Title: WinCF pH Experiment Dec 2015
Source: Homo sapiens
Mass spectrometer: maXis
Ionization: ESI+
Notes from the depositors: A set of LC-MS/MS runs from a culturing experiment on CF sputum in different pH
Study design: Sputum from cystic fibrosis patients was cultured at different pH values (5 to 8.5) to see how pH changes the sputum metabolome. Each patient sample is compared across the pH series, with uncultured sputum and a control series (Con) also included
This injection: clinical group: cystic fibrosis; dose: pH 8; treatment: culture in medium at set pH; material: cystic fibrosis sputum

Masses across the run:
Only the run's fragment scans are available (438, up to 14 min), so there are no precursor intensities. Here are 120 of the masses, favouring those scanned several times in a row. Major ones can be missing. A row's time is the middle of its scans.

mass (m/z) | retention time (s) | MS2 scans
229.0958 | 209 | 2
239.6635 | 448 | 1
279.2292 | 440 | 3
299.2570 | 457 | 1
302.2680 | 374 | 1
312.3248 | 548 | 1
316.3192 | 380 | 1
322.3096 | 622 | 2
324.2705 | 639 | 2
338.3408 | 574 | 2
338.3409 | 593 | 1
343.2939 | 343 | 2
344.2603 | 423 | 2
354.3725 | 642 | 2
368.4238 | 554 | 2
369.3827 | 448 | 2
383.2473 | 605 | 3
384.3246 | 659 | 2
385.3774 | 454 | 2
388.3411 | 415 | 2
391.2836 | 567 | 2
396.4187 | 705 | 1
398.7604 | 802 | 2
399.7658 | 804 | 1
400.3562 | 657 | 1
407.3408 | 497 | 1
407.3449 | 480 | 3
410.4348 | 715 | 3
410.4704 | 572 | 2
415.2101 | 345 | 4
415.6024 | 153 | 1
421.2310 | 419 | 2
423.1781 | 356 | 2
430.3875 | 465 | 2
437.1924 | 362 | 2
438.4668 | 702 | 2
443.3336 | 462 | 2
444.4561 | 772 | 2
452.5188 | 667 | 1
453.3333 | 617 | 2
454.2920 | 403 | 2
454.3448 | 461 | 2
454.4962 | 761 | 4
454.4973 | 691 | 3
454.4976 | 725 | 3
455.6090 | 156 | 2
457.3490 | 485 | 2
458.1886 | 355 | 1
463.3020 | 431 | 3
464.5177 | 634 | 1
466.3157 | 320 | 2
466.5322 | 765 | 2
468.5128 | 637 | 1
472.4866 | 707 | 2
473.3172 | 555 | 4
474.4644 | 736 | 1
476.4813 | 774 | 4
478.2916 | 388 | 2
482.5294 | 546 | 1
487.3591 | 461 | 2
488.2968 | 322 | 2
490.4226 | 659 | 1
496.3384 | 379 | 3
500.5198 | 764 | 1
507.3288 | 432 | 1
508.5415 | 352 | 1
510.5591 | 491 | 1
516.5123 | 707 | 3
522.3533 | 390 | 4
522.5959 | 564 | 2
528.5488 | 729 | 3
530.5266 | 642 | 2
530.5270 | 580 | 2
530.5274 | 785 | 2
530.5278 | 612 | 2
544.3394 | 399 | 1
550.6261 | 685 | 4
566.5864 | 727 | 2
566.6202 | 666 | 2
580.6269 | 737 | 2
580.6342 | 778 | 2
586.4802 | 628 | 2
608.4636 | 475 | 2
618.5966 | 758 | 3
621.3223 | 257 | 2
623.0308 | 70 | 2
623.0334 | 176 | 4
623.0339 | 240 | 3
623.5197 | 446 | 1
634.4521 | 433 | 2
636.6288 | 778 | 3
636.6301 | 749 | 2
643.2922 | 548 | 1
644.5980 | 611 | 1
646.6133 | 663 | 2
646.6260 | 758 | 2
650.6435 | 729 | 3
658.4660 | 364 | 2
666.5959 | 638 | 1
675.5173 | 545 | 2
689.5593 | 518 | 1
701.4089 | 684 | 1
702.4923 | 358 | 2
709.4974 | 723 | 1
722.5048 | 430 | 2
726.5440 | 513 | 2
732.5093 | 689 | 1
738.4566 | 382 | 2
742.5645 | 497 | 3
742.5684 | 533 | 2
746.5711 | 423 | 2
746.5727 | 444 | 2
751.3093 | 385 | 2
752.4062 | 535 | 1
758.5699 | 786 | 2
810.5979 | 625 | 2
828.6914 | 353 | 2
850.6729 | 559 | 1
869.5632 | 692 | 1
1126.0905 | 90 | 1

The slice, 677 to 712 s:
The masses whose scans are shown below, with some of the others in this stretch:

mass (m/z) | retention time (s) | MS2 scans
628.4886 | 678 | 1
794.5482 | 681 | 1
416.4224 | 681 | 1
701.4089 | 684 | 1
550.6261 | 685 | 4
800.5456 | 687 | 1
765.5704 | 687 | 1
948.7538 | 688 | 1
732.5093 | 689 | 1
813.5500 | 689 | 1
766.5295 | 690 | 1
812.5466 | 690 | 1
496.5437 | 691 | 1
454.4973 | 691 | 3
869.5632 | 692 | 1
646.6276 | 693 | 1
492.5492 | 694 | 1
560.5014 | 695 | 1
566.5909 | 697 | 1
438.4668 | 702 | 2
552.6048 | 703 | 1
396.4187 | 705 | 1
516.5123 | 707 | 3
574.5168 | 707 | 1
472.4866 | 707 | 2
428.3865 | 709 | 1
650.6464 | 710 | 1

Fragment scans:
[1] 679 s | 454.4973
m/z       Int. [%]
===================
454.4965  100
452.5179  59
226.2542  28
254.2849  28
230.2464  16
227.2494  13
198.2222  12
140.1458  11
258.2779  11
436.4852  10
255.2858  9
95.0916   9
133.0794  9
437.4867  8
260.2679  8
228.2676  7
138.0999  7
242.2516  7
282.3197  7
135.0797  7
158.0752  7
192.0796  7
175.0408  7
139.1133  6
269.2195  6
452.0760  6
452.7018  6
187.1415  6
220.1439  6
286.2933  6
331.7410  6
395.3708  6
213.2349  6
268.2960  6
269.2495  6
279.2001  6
Ion formula C30H64NO+; adduct and structure open. A better scan would help confirm this.

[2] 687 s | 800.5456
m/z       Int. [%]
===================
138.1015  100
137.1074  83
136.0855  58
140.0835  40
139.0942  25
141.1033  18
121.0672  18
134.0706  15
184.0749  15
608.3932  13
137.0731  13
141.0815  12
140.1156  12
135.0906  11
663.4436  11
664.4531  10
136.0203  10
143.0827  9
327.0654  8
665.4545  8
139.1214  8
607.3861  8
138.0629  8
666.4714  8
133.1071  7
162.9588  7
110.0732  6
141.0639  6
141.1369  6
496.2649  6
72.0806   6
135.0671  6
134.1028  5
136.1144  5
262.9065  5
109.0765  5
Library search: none. No confident formula. Low-mass fragments fit 138.1015 C7H12N3+, 137.1074 C8H13N2+, 135.0906 C8H11N2+, 109.0765 C6H9N2+, 72.0806 C4H10N+.

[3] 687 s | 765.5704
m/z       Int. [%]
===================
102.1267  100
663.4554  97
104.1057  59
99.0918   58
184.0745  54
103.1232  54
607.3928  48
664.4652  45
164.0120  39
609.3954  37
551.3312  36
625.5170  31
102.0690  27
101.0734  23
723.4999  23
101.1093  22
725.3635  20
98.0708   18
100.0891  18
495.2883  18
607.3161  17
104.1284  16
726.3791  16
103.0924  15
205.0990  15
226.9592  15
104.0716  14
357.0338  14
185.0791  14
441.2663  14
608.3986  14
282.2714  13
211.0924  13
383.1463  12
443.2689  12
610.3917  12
Tentatively the lipid PS O-34:1 (C40H78NO9P, [M+NH4]+).

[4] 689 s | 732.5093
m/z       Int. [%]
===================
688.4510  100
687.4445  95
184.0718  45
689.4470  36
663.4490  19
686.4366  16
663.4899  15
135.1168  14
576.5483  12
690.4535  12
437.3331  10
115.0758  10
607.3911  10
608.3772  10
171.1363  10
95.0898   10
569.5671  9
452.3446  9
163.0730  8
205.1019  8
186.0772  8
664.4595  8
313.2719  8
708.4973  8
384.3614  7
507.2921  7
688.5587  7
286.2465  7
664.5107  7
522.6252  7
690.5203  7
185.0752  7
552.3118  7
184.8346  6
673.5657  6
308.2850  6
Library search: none. No confident formula. Low-mass fragments fit 135.1168 C10H15+, 115.0758 C6H11O2+.

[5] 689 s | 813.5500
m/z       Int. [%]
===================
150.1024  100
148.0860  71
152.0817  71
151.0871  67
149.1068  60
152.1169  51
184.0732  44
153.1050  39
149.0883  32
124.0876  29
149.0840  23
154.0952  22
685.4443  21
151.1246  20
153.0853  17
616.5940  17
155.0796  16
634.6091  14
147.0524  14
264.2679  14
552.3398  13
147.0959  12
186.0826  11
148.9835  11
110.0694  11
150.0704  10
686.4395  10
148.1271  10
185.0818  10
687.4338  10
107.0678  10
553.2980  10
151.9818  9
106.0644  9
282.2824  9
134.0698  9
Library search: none. No confident formula. Low-mass fragments fit 149.1068 C9H13N2+, 106.0644 C7H8N+.

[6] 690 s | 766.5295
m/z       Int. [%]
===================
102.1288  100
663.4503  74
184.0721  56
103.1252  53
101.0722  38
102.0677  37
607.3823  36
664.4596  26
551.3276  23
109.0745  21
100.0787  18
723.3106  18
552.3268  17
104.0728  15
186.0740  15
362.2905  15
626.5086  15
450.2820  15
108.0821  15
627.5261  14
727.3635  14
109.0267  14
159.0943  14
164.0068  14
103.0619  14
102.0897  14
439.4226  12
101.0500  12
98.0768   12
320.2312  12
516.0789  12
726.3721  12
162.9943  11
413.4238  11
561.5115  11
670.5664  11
Assigned product ions: 663.4503 C42H64O4P+, 362.2905 C19H40NO5+. Level 4: C43H77NO8P+.

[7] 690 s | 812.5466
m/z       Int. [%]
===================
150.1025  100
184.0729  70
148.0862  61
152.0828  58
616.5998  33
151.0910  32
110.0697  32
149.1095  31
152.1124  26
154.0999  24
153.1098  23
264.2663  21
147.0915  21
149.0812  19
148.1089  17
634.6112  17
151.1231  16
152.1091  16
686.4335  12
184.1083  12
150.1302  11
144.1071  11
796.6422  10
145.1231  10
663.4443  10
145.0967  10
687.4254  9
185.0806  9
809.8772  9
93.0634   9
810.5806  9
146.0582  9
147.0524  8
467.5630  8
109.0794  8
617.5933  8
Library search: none. No confident formula. Low-mass fragments fit 151.1231 C9H15N2+.

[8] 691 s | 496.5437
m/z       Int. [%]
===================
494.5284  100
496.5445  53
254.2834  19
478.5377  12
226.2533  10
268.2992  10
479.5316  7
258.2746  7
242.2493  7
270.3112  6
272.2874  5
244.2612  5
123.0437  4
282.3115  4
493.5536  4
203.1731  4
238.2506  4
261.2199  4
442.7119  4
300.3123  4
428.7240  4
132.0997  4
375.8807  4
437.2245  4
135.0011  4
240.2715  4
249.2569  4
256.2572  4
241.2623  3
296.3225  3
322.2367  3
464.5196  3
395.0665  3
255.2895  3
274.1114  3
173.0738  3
Peaks explained: 268.2992 C18H38N+, 254.2834 C17H36N+, 244.2612 C15H34NO+, 226.2533 C15H32N+. Best ion formula, uncertain: C33H70NO+.

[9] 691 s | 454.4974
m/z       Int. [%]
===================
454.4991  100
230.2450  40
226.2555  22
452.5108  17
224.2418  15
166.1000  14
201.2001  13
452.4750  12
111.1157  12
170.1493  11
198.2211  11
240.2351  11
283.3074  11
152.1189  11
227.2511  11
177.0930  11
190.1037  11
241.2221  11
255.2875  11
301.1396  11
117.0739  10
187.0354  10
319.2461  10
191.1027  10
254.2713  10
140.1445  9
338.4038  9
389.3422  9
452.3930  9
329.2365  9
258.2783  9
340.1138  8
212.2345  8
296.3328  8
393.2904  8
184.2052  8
Best ion formula, uncertain: C30H64NO+. A better scan would help confirm this. Much of the strong signal is not assigned to this ion.

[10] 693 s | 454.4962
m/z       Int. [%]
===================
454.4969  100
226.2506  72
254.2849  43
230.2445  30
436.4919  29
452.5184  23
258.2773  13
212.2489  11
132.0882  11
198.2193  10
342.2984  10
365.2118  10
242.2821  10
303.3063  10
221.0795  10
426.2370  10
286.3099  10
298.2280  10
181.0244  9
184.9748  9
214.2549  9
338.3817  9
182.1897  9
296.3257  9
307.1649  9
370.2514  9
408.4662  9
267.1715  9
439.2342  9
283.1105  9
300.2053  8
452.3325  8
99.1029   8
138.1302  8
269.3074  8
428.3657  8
Fragments: 258.2773 C16H36NO+, 254.2849 C17H36N+, 242.2821 C16H36N+, 226.2506 C15H32N+. Best ion formula, uncertain: C30H64NO+.

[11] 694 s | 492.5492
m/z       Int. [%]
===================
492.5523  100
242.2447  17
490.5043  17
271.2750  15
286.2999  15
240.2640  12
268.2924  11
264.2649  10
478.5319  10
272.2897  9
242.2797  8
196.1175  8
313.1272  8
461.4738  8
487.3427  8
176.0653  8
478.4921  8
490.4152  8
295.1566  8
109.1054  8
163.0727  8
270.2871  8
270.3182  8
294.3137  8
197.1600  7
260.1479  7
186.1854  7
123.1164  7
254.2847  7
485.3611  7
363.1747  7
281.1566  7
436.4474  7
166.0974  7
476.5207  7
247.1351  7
Best ion formula, uncertain: C34H70N+. Possibly formed in the source.

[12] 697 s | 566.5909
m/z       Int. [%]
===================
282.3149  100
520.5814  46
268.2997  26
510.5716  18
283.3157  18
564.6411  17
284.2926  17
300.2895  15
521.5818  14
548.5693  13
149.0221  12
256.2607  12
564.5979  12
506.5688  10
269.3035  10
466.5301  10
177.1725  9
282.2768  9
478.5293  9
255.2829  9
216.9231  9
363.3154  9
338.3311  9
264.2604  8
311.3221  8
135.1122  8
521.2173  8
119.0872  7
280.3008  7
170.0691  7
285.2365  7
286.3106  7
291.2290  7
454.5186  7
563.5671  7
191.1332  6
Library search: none. No confident formula. Precursor loses C2H4O2 to 506.5688.

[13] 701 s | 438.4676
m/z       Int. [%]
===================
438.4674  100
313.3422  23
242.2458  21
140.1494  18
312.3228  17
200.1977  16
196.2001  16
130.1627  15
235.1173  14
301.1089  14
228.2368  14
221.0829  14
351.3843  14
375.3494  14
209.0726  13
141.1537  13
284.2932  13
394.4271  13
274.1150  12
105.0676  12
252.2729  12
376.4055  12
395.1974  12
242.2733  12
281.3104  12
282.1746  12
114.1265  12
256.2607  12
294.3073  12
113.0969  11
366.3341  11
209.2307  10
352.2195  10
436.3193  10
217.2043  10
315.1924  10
Best ion formula, uncertain: C29H60NO+. A better scan would help confirm this. Much of the strong signal is not assigned to this ion.

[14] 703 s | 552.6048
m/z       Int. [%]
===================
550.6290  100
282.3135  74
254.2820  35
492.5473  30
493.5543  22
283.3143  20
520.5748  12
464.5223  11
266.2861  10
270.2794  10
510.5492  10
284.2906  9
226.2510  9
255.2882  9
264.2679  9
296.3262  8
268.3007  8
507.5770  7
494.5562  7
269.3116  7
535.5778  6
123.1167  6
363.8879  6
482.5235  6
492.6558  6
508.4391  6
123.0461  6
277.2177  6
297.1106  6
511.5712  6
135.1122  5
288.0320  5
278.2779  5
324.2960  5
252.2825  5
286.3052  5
Best ion formula, uncertain: C37H78NO+.

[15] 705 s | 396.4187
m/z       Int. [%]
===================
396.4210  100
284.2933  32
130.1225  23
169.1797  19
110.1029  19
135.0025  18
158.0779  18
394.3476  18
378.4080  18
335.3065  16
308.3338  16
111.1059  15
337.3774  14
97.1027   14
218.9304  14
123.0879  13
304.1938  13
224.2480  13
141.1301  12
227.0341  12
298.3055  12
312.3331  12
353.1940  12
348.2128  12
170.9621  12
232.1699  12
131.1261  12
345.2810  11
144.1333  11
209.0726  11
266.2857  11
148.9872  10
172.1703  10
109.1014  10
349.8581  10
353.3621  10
Best ion formula, uncertain: C26H54NO+. Much of the strong signal is not assigned to this ion.

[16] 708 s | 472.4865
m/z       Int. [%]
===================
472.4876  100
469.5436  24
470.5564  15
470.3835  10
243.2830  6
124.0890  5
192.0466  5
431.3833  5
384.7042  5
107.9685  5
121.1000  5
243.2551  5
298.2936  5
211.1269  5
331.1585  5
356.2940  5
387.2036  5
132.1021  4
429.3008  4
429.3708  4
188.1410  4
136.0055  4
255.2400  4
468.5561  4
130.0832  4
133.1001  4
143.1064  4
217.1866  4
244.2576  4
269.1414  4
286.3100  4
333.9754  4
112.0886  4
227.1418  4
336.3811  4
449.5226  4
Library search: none. No confident formula. Low-mass fragments fit 133.1001 C10H13+, 132.1021 C6H14NO2+.

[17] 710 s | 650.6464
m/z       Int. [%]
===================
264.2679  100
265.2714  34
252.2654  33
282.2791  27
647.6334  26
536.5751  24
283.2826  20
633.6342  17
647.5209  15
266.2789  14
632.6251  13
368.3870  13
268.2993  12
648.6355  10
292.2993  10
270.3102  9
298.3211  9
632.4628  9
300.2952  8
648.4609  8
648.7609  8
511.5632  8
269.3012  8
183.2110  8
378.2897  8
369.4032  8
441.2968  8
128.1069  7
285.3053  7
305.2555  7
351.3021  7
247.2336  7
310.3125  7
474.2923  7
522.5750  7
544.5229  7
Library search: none. No confident formula.

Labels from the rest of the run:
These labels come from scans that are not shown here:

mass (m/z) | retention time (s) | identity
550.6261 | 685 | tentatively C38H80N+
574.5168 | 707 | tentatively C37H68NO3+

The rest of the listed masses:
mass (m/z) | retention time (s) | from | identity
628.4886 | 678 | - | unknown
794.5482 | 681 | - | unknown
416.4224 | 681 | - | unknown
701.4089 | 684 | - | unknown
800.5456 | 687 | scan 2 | unknown
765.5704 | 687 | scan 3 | tentatively PS O-34:1, C40H78NO9P [M+NH4]+
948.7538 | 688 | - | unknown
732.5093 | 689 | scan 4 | unknown
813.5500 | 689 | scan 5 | unknown
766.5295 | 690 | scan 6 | C43H77NO8P+
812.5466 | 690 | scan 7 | unknown
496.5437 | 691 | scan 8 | tentatively C33H70NO+
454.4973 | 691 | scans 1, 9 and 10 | probably C30H64NO+
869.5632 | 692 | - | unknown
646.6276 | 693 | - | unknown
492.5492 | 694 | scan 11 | tentatively C34H70N+
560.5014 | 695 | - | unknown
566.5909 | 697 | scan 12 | unknown
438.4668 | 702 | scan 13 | tentatively C29H60NO+ (the spectrum may be mixed)
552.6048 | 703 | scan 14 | tentatively C37H78NO+
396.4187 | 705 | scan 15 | tentatively C26H54NO+ (the spectrum may be mixed)
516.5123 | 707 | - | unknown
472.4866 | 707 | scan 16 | unknown
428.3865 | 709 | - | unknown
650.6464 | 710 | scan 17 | unknown